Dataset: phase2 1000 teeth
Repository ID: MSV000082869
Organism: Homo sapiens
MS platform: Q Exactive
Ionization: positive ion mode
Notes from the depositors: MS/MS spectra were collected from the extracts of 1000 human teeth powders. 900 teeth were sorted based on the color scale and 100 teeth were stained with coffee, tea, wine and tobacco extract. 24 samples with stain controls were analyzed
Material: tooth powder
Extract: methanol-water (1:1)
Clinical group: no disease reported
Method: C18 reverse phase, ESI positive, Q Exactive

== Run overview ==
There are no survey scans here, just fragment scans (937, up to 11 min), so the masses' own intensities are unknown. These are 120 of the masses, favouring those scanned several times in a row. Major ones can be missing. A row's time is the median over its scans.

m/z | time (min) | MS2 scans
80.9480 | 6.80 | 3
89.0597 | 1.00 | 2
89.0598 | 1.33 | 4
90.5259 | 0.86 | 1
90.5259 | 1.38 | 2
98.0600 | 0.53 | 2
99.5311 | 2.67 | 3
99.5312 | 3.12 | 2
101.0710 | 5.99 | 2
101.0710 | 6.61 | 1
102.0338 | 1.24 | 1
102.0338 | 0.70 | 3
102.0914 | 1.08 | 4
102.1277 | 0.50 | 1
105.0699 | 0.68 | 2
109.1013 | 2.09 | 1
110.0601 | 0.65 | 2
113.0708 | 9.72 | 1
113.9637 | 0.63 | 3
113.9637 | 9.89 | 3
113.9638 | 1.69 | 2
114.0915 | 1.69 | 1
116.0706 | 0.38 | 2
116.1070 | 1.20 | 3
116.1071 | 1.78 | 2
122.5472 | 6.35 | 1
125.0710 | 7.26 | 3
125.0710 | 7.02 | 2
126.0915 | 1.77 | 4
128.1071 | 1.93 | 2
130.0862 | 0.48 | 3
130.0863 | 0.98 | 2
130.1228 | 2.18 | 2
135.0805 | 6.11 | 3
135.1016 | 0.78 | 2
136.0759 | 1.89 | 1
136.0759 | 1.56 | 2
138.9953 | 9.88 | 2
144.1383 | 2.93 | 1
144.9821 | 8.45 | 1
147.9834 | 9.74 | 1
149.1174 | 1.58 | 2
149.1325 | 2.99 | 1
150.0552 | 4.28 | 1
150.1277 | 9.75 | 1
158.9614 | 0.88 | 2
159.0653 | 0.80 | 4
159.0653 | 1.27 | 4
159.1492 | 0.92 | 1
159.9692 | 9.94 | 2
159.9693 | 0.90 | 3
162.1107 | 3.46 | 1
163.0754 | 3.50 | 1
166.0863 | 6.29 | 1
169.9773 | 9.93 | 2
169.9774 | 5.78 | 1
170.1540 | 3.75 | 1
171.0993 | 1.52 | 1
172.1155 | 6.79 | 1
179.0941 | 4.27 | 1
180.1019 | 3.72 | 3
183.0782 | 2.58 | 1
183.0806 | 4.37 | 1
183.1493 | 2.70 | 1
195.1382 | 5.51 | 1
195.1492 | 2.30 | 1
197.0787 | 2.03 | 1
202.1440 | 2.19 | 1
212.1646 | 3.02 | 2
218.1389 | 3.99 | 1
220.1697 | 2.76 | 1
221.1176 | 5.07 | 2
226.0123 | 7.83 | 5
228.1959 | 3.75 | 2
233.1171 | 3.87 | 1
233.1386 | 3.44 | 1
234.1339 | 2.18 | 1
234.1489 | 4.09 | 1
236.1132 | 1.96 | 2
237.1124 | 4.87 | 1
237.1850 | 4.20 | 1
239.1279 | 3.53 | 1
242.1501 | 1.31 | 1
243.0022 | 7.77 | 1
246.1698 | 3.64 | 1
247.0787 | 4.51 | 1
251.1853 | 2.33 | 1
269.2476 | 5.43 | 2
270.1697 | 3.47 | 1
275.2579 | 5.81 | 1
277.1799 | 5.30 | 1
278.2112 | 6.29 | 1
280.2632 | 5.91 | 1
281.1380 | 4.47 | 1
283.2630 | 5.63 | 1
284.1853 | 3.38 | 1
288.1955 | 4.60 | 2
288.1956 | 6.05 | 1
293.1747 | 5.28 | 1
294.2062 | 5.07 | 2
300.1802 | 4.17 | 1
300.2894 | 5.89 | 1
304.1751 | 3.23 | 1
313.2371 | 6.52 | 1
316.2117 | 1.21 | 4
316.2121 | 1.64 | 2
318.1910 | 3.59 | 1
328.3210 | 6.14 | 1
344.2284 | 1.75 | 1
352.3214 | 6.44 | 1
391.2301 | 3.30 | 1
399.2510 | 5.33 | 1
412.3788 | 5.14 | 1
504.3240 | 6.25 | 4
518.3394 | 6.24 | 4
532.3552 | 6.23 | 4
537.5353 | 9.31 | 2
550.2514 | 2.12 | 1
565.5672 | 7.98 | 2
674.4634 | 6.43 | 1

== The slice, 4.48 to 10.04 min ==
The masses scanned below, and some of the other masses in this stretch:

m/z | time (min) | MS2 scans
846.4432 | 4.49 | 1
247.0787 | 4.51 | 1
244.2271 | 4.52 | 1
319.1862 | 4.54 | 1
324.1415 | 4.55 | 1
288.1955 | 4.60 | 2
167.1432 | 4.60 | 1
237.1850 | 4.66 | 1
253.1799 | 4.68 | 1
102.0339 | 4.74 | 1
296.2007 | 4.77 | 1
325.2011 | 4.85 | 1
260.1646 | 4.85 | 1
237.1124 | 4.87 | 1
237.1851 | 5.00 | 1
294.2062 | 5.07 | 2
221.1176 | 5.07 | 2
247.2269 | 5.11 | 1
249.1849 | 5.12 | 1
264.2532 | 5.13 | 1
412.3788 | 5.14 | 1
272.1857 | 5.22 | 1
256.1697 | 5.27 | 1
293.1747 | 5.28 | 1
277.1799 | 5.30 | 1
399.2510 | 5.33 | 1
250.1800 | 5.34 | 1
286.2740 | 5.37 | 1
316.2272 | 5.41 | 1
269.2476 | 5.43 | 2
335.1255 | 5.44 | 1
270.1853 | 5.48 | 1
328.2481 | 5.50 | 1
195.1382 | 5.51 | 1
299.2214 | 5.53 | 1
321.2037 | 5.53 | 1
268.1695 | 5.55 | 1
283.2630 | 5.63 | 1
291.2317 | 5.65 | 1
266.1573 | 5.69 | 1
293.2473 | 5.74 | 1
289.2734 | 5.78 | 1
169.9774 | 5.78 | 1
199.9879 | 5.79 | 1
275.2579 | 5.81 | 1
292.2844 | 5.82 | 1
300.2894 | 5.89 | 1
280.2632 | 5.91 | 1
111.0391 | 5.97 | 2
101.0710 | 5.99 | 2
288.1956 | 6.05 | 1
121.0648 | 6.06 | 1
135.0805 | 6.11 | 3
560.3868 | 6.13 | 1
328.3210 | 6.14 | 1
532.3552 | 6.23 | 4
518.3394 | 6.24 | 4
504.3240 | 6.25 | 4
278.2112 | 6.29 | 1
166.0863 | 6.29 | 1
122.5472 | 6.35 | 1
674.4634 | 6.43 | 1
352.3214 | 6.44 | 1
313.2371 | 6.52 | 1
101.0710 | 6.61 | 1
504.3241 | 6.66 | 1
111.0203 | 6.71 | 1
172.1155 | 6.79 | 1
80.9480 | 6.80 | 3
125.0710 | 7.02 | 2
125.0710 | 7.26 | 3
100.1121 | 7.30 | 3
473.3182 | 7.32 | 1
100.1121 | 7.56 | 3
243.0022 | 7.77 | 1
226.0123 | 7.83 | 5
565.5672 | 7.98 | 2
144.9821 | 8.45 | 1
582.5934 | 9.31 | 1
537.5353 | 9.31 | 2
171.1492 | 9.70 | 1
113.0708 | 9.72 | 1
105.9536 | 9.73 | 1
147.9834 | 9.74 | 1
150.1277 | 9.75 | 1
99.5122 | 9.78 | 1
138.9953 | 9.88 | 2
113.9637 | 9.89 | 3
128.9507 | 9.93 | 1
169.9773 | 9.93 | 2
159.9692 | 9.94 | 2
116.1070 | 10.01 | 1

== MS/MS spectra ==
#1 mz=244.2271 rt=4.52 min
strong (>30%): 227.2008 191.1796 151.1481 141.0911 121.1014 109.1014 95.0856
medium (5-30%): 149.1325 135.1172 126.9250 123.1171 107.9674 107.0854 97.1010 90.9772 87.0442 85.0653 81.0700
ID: Composition C14H30NO2+; not identified further.
Peak assignments:
- m/z 81.0700 C6H9+
- m/z 85.0653 C5H9O+ loss of C9H21NO
- m/z 87.0442 C4H7O2+ loss of C10H23N
- m/z 95.0856 C7H11+
- m/z 97.1010 C7H13+ loss of C7H17NO2
- m/z 107.0854 C8H11+
- m/z 109.1014 C8H13+
- m/z 121.1014 C9H13+
- m/z 123.1171 C9H15+
- m/z 149.1325 C11H17+
- m/z 151.1481 C11H19+
- m/z 191.1796 C14H23+ loss of 2 H2O + NH3
- m/z 227.2008 C14H27O2+ loss of NH3

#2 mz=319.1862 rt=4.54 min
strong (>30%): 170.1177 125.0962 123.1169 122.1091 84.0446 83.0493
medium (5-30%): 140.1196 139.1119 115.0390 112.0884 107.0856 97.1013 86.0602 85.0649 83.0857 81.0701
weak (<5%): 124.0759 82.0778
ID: Ion C14H27N2O6+, likely [M+NH4]+ of C14H23NO6; structure open. Likely class: Fatty Acyls. This ion alone may not settle the call.
Peak assignments:
- m/z 81.0701 C6H9+
- m/z 83.0493 C5H7O+
- m/z 83.0857 C6H11+
- m/z 84.0446 C4H6NO+
- m/z 85.0649 C5H9O+
- m/z 86.0602 C4H8NO+
- m/z 97.1013 C7H13+
- m/z 107.0856 C8H11+
- m/z 115.0390 C5H7O3+
- m/z 123.1169 C9H15+ loss of C5H12N2O6
- m/z 125.0962 C8H13O+ loss of C6H14N2O5
- m/z 139.1119 C9H15O+ loss of C5H12N2O5
- m/z 170.1177 C9H16NO2+ loss of C5H11NO4

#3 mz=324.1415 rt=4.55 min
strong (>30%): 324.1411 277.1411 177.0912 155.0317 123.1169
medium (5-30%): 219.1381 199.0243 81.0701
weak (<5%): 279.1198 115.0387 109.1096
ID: Appears at about the same time as scan 2, and together they fit one molecule, C14H23NO6, as [M+NH4]+ there and [M+Na]+ here. The ion is then C14H23NNaO6+.
Peak assignments:
- m/z 81.0701 C6H9+
- m/z 115.0387 C5H7O3+
- m/z 123.1169 C9H15+
- m/z 155.0317 C5H8NaO4+ loss of C9H15NO2
- m/z 177.0912 C11H13O2+
- m/z 199.0243 C8H7O6+
- m/z 324.1411 C14H23NNaO6+ precursor

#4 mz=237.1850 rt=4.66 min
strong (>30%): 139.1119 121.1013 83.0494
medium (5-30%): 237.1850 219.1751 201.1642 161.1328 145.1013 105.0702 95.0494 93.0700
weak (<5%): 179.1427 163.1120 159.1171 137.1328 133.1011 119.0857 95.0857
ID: Ion C15H25O2+, likely [M+H]+ of C15H24O2; structure open.
Peak assignments:
- m/z 83.0494 C5H7O+ loss of C10H18O
- m/z 93.0700 C7H9+ loss of C8H16O2
- m/z 95.0494 C6H7O+ loss of C9H18O
- m/z 95.0857 C7H11+ loss of C8H14O2
- m/z 105.0702 C8H9+ loss of C7H16O2
- m/z 119.0857 C9H11+ loss of C6H14O2
- m/z 121.1013 C9H13+ loss of C6H12O2
- m/z 133.1011 C10H13+ loss of C5H12O2
- m/z 139.1119 C9H15O+ loss of C6H10O
- m/z 161.1328 C12H17+ loss of C3H8O2
- m/z 163.1120 C11H15O+ loss of C4H10O
- m/z 201.1642 C15H21+ loss of 2 H2O
- m/z 219.1751 C15H23O+ loss of H2O
- m/z 237.1850 C15H25O2+ precursor

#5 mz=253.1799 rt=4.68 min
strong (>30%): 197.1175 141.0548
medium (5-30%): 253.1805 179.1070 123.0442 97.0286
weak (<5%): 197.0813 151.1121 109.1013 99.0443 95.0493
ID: Ion C15H25O3+, likely [M+H]+ of C15H24O3; structure open.
Peak assignments:
- m/z 97.0286 C5H5O2+ loss of C10H20O
- m/z 123.0442 C7H7O2+ loss of C8H18O
- m/z 141.0548 C7H9O3+ loss of C8H16
- m/z 179.1070 C11H15O2+ loss of C4H10O
- m/z 197.1175 C11H17O3+ loss of C4H8
- m/z 253.1805 C15H25O3+ precursor
Candidates for C15H24O3 [M+H]+, with the chance of each:
- 5,7-ditert-butyl-8-oxabicyclo[3.2.1]octane-3,6-dione, CC(C)(C)C1C(=O)C2(C(C)(C)C)CC(=O)CC1O2 9%
- CC(C)(C)CC(=O)C=CC=CC(=O)OC(C)(C)C (in silico) 4%
- not listed 87%

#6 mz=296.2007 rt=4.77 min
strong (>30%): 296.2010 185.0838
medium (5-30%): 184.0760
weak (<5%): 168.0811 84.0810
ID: Composition C20H26NO+; not identified further. Likely class: Quinolines and derivatives.
Peak assignments:
- m/z 184.0760 C12H10NO+ loss of C8H16
- m/z 185.0838 C12H11NO+•
- m/z 296.2010 C20H26NO+ precursor

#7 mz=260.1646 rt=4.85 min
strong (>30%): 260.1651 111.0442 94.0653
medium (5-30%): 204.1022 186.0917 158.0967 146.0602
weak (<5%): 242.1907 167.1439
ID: Ion C16H22NO2+, likely [M+H]+ of C16H21NO2; structure open. Likely class: Benzene and substituted derivatives.
Peak assignments:
- m/z 94.0653 C6H8N+ loss of C10H14O2
- m/z 111.0442 C6H7O2+ loss of C10H15N
- m/z 146.0602 C9H8NO+ loss of C7H14O
- m/z 158.0967 C11H12N+ loss of C5H10O2
- m/z 186.0917 C12H12NO+ loss of C4H10O
- m/z 204.1022 C12H14NO2+ loss of C4H8
- m/z 260.1651 C16H22NO2+ precursor

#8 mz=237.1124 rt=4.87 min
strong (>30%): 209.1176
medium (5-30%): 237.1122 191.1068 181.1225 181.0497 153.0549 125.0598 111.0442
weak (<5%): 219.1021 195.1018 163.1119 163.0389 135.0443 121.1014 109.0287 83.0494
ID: Composition C13H17O4+; not identified further.
Peak assignments:
- m/z 83.0494 C5H7O+ loss of C8H10O3
- m/z 111.0442 C6H7O2+ loss of C7H10O2
- m/z 125.0598 C7H9O2+ loss of C6H8O2
- m/z 153.0549 C8H9O3+ loss of C5H8O
- m/z 163.1119 C11H15O+ loss of C2H2O3
- m/z 181.0497 C9H9O4+ loss of C4H8
- m/z 181.1225 C11H17O2+ loss of C2O2
- m/z 191.1068 C12H15O2+ loss of CH2O2
- m/z 209.1176 C12H17O3+ loss of CO
- m/z 219.1021 C13H15O3+ loss of H2O
- m/z 237.1122 C13H17O4+ precursor

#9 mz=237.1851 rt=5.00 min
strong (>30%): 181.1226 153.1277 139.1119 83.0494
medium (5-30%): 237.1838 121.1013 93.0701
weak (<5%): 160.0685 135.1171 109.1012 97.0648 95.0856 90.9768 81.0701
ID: Composition C15H25O2+; not identified further. Likely class: Prenol lipids.
Peak assignments:
- m/z 83.0494 C5H7O+ loss of C10H18O
- m/z 93.0701 C7H9+ loss of C8H16O2
- m/z 121.1013 C9H13+ loss of C6H12O2
- m/z 139.1119 C9H15O+ loss of C6H10O
- m/z 153.1277 C10H17O+ loss of C5H8O
- m/z 181.1226 C11H17O2+ loss of C4H8
- m/z 237.1838 C15H25O2+ precursor

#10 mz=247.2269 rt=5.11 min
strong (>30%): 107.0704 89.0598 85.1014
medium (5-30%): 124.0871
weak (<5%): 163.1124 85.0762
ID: Tentatively 2-(2-decoxyethoxy)ethanol, CCCCCCCCCCOCCOCCO or a related isomer (C14H30O3, [M+H]+).
Peak assignments:
- m/z 85.1014 C6H13+ loss of C8H18O3
- m/z 107.0704 C4H11O3+ loss of C10H20

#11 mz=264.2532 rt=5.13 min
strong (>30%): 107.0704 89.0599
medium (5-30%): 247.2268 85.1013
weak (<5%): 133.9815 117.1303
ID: Comes out with scan 10, and together they fit one molecule, C14H30O3, as [M+H]+ there and [M+NH4]+ here. The ion is then C14H34NO3+.
Peak assignments:
- m/z 85.1013 C6H13+
- m/z 107.0704 C4H11O3+ loss of C10H23N
- m/z 247.2268 C14H31O3+ loss of NH3
Candidates for C14H30O3 [M+NH4]+, with the chance of each:
- 2-(2-decoxyethoxy)ethanol, CCCCCCCCCCOCCOCCO 30%
- 2-[2-(8-methylnonoxy)ethoxy]ethanol, CC(C)CCCCCCCOCCOCCO 7%
- not listed 63%

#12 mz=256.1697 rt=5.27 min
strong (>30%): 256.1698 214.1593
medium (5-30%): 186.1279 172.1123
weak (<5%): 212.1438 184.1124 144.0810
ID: Composition C17H22NO+; not identified further.
Peak assignments:
- m/z 172.1123 C12H14N+ loss of C5H8O
- m/z 186.1279 C13H16N+ loss of C4H6O
- m/z 214.1593 C15H20N+ loss of C2H2O
- m/z 256.1698 C17H22NO+ precursor

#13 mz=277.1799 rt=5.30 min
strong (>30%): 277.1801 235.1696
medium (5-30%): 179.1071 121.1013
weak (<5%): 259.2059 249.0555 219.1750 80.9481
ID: Ion C17H25O3+, likely [M+H]+ of C17H24O3; structure open.
Peak assignments:
- m/z 121.1013 C9H13+ loss of C8H12O3
- m/z 179.1071 C11H15O2+ loss of C6H10O
- m/z 219.1750 C15H23O+ loss of C2H2O2
- m/z 235.1696 C15H23O2+ loss of C2H2O
- m/z 277.1801 C17H25O3+ precursor
Candidates for C17H24O3 [M+H]+, with the chance of each:
- (3,6-ditert-butyl-2-formylphenyl) acetate, CC(=O)Oc1c(C(C)(C)C)ccc(C(C)(C)C)c1C=O 9%
- (2,6-ditert-butyl-4-formylphenyl) acetate, CC(=O)Oc1c(C(C)(C)C)cc(C=O)cc1C(C)(C)C 4%
- CC(=O)OC=C1C=C(C(C)(C)C)C(=O)C(C(C)(C)C)=C1 3%
- not listed 84%

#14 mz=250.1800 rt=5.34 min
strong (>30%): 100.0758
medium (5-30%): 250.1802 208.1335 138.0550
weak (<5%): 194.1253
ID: Ion formula probably C15H24NO2+.
Peak assignments:
- m/z 100.0758 C5H10NO+ loss of C10H14O
- m/z 138.0550 C7H8NO2+ loss of C8H16
- m/z 208.1335 C12H18NO2+ loss of C3H6
- m/z 250.1802 C15H24NO2+ precursor

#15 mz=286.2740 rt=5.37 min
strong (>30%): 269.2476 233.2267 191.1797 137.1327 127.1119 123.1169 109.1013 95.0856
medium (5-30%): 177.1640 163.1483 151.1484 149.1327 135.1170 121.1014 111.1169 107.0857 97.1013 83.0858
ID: Ion C17H36NO2+, likely [M+NH4]+ of C17H32O2; structure open.
Peak assignments:
- m/z 83.0858 C6H11+
- m/z 95.0856 C7H11+
- m/z 97.1013 C7H13+ loss of C10H23NO2
- m/z 107.0857 C8H11+
- m/z 109.1013 C8H13+
- m/z 111.1169 C8H15+ loss of C9H21NO2
- m/z 121.1014 C9H13+
- m/z 123.1169 C9H15+
- m/z 127.1119 C8H15O+ loss of C9H21NO
- m/z 135.1170 C10H15+
- m/z 137.1327 C10H17+
- m/z 149.1327 C11H17+
- m/z 151.1484 C11H19+
- m/z 191.1797 C14H23+
- m/z 233.2267 C17H29+ loss of 2 H2O + NH3
- m/z 269.2476 C17H33O2+ loss of NH3

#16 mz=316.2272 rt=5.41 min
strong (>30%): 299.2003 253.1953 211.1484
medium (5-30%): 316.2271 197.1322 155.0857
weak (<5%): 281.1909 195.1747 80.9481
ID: Composition C20H30NO2+; not identified further.
Peak assignments:
- m/z 155.0857 C12H11+ loss of C8H19NO2
- m/z 197.1322 C15H17+ loss of C5H13NO2
- m/z 211.1484 C16H19+ loss of C4H11NO2
- m/z 253.1953 C19H25+ loss of CH5NO2
- m/z 281.1909 C20H25O+ loss of H2O + NH3
- m/z 299.2003 C20H27O2+ loss of NH3
- m/z 316.2271 C20H30NO2+ precursor

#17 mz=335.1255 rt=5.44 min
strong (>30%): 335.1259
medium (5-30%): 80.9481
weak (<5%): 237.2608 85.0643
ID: Ion formula probably C19H20NaO4+. A better scan would help confirm this.

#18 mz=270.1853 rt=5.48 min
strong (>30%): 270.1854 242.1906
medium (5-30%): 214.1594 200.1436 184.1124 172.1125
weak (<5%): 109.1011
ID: Ion C18H24NO+, likely [M+H]+ of C18H23NO; structure open.
Peak assignments:
- m/z 172.1125 C12H14N+ loss of C6H10O
- m/z 184.1124 C13H14N+ loss of C5H10O
- m/z 200.1436 C14H18N+ loss of C4H6O
- m/z 214.1594 C15H20N+ loss of C3H4O
- m/z 242.1906 C17H24N+ loss of CO
- m/z 270.1854 C18H24NO+ precursor

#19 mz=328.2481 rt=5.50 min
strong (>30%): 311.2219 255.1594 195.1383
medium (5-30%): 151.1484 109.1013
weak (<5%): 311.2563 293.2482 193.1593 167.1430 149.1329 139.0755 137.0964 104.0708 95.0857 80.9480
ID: Composition C18H34NO4+; not identified further.
Peak assignments:
- m/z 95.0857 C7H11+
- m/z 109.1013 C8H13+
- m/z 137.0964 C9H13O+ loss of C9H21NO3
- m/z 139.0755 C8H11O2+ loss of C10H23NO2
- m/z 149.1329 C11H17+ loss of C7H17NO4
- m/z 151.1484 C11H19+ loss of C7H15NO4
- m/z 195.1383 C12H19O2+ loss of C6H15NO2
- m/z 255.1594 C14H23O4+ loss of C4H11N
- m/z 311.2219 C18H31O4+ loss of NH3

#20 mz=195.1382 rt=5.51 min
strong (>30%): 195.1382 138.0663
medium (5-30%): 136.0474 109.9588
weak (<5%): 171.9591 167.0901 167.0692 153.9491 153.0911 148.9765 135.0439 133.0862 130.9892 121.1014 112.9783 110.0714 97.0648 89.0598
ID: Ion C12H19O2+, likely [M+H]+ of C12H18O2; structure open.

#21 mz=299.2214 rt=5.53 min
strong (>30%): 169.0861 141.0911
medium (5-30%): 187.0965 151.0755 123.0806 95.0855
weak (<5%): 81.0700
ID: Ion C17H31O4+, likely [M+H]+ of C17H30O4; structure open.
Peak assignments:
- m/z 95.0855 C7H11+
- m/z 123.0806 C8H11O+ loss of C9H20O3
- m/z 141.0911 C8H13O2+ loss of C9H18O2
- m/z 151.0755 C9H11O2+
- m/z 169.0861 C9H13O3+ loss of C8H18O
- m/z 187.0965 C9H15O4+ loss of C8H16

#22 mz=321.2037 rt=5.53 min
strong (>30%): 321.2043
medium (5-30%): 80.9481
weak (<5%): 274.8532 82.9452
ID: Elutes with scan 21, and the two masses fit one molecule, C17H30O4, as [M+H]+ there and [M+Na]+ here. The ion is then C17H30NaO4+.

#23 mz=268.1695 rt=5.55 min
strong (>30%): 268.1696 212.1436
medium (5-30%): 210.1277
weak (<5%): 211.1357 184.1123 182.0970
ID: Composition C18H22NO+; not identified further.
Peak assignments:
- m/z 184.1123 C13H14N+ loss of C5H8O
- m/z 210.1277 C15H16N+ loss of C3H6O
- m/z 212.1436 C15H18N+ loss of C3H4O
- m/z 268.1696 C18H22NO+ precursor

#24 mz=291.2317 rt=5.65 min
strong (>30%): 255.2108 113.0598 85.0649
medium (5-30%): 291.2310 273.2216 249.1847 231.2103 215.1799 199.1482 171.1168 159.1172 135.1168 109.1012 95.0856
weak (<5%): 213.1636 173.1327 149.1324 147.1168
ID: Composition C19H31O2+; not identified further.
Peak assignments:
- m/z 85.0649 C5H9O+
- m/z 95.0856 C7H11+ loss of C12H20O2
- m/z 109.1012 C8H13+ loss of C11H18O2
- m/z 113.0598 C6H9O2+ loss of C13H22
- m/z 135.1168 C10H15+ loss of C9H16O2
- m/z 147.1168 C11H15+ loss of C8H16O2
- m/z 149.1324 C11H17+ loss of C8H14O2
- m/z 159.1172 C12H15+ loss of C7H16O2
- m/z 173.1327 C13H17+ loss of C6H14O2
- m/z 213.1636 C16H21+
- m/z 215.1799 C16H23+ loss of C3H8O2
- m/z 231.2103 C17H27+ loss of C2H4O2
- m/z 249.1847 C16H25O2+ loss of C3H6
- m/z 255.2108 C19H27+ loss of 2 H2O
- m/z 273.2216 C19H29O+ loss of H2O
- m/z 291.2310 C19H31O2+ precursor

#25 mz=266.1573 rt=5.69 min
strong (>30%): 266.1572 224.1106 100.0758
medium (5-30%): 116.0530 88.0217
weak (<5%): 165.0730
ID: Ion C15H24NOS+, likely [M+H]+ of C15H23NOS; structure open.
Peak assignments:
- m/z 88.0217 C3H6NS+ loss of C12H18O
- m/z 100.0758 C5H10NO+ loss of C10H14S
- m/z 116.0530 C5H10NS+ loss of C10H14O
- m/z 224.1106 C12H18NOS+ loss of C3H6
- m/z 266.1572 C15H24NOS+ precursor

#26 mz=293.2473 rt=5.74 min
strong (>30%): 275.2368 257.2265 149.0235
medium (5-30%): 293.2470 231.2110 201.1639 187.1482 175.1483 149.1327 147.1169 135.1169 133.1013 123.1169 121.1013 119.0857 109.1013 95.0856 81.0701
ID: Ion C19H33O2+, likely [M+H]+ of C19H32O2; structure open.
Peak assignments:
- m/z 81.0701 C6H9+
- m/z 95.0856 C7H11+ loss of C12H22O2
- m/z 109.1013 C8H13+ loss of C11H20O2
- m/z 119.0857 C9H11+ loss of C10H22O2
- m/z 121.1013 C9H13+ loss of C10H20O2
- m/z 123.1169 C9H15+ loss of C10H18O2
- m/z 133.1013 C10H13+ loss of C9H20O2
- m/z 135.1169 C10H15+ loss of C9H18O2
- m/z 147.1169 C11H15+ loss of C8H18O2
- m/z 149.1327 C11H17+ loss of C8H16O2
- m/z 175.1483 C13H19+ loss of C6H14O2
- m/z 231.2110 C17H27+ loss of C2H6O2
- m/z 257.2265 C19H29+ loss of 2 H2O
- m/z 275.2368 C19H31O+ loss of H2O
- m/z 293.2470 C19H33O2+ precursor

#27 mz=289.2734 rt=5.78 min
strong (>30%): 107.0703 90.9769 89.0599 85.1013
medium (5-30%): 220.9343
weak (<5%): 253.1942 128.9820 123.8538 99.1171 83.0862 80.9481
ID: Ion C17H37O3+, likely [M+H]+ of C17H36O3; structure open.
Peak assignments:
- m/z 83.0862 C6H11+
- m/z 85.1013 C6H13+
- m/z 99.1171 C7H15+ loss of C10H22O3
- m/z 107.0703 C4H11O3+ loss of C13H26
Candidates for C17H36O3 [M+H]+, with the chance of each:
- 2-(2-tridecoxyethoxy)ethanol, CCCCCCCCCCCCCOCCOCCO 39%
- 2-[2-(11-methyldodecoxy)ethoxy]ethanol, CC(C)CCCCCCCCCCOCCOCCO 4%
- CCC(C)CCCCCCCCCOCCOCCO (in silico) 3%
- not listed 54%

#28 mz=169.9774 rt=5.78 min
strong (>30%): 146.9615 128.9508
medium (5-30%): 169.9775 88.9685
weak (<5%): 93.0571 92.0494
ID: Likely inorganic or metal-containing ion.

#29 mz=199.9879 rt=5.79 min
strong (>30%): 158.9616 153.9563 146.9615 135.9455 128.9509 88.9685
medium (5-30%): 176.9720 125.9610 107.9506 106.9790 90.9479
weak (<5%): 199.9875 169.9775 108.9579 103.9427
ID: Likely inorganic or metal-containing ion.

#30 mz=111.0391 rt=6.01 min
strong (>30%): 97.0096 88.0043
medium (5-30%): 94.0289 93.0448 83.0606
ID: No formula scored well. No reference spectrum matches.

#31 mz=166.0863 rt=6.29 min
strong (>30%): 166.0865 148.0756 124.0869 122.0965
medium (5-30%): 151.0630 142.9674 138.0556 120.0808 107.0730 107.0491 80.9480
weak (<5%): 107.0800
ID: Ion C9H12NO2+, likely [M+H]+ of C9H11NO2; structure open.
Peak assignments:
- m/z 107.0491 C7H7O+ loss of C2H5NO
- m/z 107.0730 C7H9N+•
- m/z 120.0808 C8H10N+ loss of CH2O2
- m/z 122.0965 C8H12N+ loss of CO2
- m/z 138.0556 C7H8NO2+ loss of C2H4
- m/z 148.0756 C9H10NO+ loss of H2O
- m/z 151.0630 C8H9NO2+•
- m/z 166.0865 C9H12NO2+ precursor

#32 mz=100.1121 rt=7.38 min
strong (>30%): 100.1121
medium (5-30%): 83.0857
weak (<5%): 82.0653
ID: Composition C6H14N+; not identified further.
Peak assignments:
- m/z 83.0857 C6H11+ loss of NH3
- m/z 100.1121 C6H14N+ precursor

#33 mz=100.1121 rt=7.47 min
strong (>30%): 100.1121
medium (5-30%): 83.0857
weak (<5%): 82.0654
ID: Composition C6H14N+; not identified further.
Peak assignments:
- m/z 83.0857 C6H11+ loss of NH3
- m/z 100.1121 C6H14N+ precursor

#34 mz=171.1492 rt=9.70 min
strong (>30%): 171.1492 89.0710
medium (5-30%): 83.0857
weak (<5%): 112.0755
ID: Ion C9H19N2O+, likely [M+H]+ of C9H18N2O; structure open.
Peak assignments:
- m/z 83.0857 C6H11+ loss of C3H8N2O
- m/z 89.0710 C3H9N2O+ loss of C6H10
- m/z 171.1492 C9H19N2O+ precursor

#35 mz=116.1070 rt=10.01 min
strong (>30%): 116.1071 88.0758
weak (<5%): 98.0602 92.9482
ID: Composition C6H14NO+; not identified further.
Peak assignments:
- m/z 88.0758 C4H10NO+ loss of C2H4
- m/z 116.1071 C6H14NO+ precursor

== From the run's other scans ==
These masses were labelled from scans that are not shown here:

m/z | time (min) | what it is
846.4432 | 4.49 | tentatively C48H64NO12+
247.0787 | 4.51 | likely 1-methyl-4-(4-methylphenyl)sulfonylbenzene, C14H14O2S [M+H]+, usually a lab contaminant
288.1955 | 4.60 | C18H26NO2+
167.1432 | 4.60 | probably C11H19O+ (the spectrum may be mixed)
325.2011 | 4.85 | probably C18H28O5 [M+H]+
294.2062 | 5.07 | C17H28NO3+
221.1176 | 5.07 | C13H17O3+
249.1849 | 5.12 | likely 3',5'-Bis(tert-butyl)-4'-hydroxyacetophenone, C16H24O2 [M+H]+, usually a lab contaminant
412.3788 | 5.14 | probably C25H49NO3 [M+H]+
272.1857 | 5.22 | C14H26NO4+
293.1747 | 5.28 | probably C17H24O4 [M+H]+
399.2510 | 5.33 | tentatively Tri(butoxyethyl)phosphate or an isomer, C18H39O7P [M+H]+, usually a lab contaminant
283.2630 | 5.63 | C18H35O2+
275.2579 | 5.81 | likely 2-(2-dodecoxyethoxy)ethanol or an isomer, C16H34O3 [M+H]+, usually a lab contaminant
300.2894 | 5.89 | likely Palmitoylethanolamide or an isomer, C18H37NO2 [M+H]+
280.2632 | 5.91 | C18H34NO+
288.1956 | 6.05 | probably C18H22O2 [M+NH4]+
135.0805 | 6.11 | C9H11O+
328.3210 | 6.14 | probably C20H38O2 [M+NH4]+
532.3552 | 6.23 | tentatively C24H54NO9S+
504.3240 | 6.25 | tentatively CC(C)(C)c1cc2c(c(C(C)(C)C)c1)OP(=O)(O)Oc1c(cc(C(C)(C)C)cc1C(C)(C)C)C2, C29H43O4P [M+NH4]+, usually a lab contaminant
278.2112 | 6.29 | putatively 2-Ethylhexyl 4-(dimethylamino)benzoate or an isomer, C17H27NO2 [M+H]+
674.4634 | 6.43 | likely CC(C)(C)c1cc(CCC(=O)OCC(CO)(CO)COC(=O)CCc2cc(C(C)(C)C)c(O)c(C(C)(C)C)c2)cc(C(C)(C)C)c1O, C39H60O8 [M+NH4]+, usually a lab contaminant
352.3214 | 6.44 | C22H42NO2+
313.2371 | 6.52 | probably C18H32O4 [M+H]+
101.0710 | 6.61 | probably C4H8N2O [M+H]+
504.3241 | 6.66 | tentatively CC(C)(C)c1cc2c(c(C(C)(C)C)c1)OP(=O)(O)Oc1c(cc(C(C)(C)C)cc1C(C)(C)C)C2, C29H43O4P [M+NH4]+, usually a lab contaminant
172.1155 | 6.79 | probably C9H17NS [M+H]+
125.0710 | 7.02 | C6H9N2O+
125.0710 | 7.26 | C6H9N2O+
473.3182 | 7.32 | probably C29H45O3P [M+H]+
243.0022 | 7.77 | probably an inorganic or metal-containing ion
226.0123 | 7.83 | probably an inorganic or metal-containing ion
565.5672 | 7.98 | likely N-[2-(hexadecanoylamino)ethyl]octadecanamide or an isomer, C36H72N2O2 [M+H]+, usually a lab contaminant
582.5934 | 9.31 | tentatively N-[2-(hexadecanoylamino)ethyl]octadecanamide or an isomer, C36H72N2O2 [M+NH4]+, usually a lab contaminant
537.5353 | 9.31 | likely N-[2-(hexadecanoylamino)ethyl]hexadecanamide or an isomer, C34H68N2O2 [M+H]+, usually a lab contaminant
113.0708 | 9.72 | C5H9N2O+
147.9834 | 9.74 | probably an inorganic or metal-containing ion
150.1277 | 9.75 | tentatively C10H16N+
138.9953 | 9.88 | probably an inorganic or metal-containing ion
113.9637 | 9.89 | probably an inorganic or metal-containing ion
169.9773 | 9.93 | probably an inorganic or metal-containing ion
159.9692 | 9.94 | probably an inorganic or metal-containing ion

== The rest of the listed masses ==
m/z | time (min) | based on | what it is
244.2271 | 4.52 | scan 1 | C14H30NO2+
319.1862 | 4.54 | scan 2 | probably C14H23NO6 [M+NH4]+
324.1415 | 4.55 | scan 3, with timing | probably [M+Na]+ of the molecule that gives 319.1862 (C14H23NO6)
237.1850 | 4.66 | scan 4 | probably C15H24O2 [M+H]+
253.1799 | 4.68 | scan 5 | probably C15H24O3 [M+H]+
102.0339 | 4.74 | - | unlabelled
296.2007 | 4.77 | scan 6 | C20H26NO+
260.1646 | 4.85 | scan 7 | probably C16H21NO2 [M+H]+
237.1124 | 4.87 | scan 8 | C13H17O4+
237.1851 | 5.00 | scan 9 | C15H25O2+
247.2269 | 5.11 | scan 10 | tentatively 2-(2-decoxyethoxy)ethanol or an isomer, C14H30O3 [M+H]+, usually a lab contaminant
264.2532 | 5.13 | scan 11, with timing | probably [M+NH4]+ of the molecule that gives 247.2269 (tentatively 2-(2-decoxyethoxy)ethanol or an isomer), usually a lab contaminant
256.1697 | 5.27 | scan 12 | C17H22NO+
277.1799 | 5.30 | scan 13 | probably C17H24O3 [M+H]+
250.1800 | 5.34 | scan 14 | tentatively C15H24NO2+
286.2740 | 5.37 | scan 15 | probably C17H32O2 [M+NH4]+
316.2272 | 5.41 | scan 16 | C20H30NO2+
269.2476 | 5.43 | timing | probably [M+H]+ of the molecule that gives 286.2740 (C17H32O2)
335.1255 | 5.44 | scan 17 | tentatively C19H20NaO4+
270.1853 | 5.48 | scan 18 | probably C18H23NO [M+H]+
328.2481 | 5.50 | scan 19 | C18H34NO4+
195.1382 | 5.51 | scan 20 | probably C12H18O2 [M+H]+
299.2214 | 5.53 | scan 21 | probably C17H30O4 [M+H]+
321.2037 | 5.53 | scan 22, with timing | probably [M+Na]+ of the molecule that gives 299.2214 (C17H30O4)
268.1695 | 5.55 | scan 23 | C18H22NO+
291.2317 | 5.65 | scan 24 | C19H31O2+
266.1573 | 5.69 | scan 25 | probably C15H23NOS [M+H]+
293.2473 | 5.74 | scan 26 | probably C19H32O2 [M+H]+
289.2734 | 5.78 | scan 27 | probably C17H36O3 [M+H]+
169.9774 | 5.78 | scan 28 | probably an inorganic or metal-containing ion
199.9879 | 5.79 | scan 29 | probably an inorganic or metal-containing ion
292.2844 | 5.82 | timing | probably [M+NH4]+ of the molecule that gives 275.2579 (likely 2-(2-dodecoxyethoxy)ethanol or an isomer), usually a lab contaminant
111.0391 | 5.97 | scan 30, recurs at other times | unlabelled (perhaps background, or a peak's tail)
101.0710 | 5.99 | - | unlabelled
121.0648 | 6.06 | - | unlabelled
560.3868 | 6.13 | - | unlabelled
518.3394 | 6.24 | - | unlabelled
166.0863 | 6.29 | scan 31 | probably C9H11NO2 [M+H]+
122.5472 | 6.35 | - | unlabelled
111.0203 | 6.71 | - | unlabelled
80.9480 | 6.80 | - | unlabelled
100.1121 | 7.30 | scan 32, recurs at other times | C6H14N+ (perhaps background, or a peak's tail)
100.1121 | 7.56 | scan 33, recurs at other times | C6H14N+ (perhaps background, or a peak's tail)
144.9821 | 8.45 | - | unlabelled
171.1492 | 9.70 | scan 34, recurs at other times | probably C9H18N2O [M+H]+ (perhaps background, or a peak's tail)
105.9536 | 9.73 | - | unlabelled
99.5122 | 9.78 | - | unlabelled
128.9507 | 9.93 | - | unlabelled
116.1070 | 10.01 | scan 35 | C6H14NO+

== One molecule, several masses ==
- At 4.54 min, 2 masses probably come from one molecule, C14H23NO6: 319.1862 [M+NH4]+ and 324.1415 [M+Na]+.
- At 5.11 min, 2 masses probably come from one molecule, tentatively 2-(2-decoxyethoxy)ethanol or an isomer (C14H30O3), usually a lab contaminant: 247.2269 [M+H]+ and 264.2532 [M+NH4]+.
- At 5.37 min, 2 masses probably come from one molecule, C17H32O2: 286.2740 [M+NH4]+ and 269.2476 [M+H]+.
- At 5.53 min, 2 masses probably come from one molecule, C17H30O4: 299.2214 [M+H]+ and 321.2037 [M+Na]+.
- At 5.81 min, 2 masses probably come from one molecule, likely 2-(2-dodecoxyethoxy)ethanol or an isomer (C16H34O3), usually a lab contaminant: 275.2579 [M+H]+ and 292.2844 [M+NH4]+.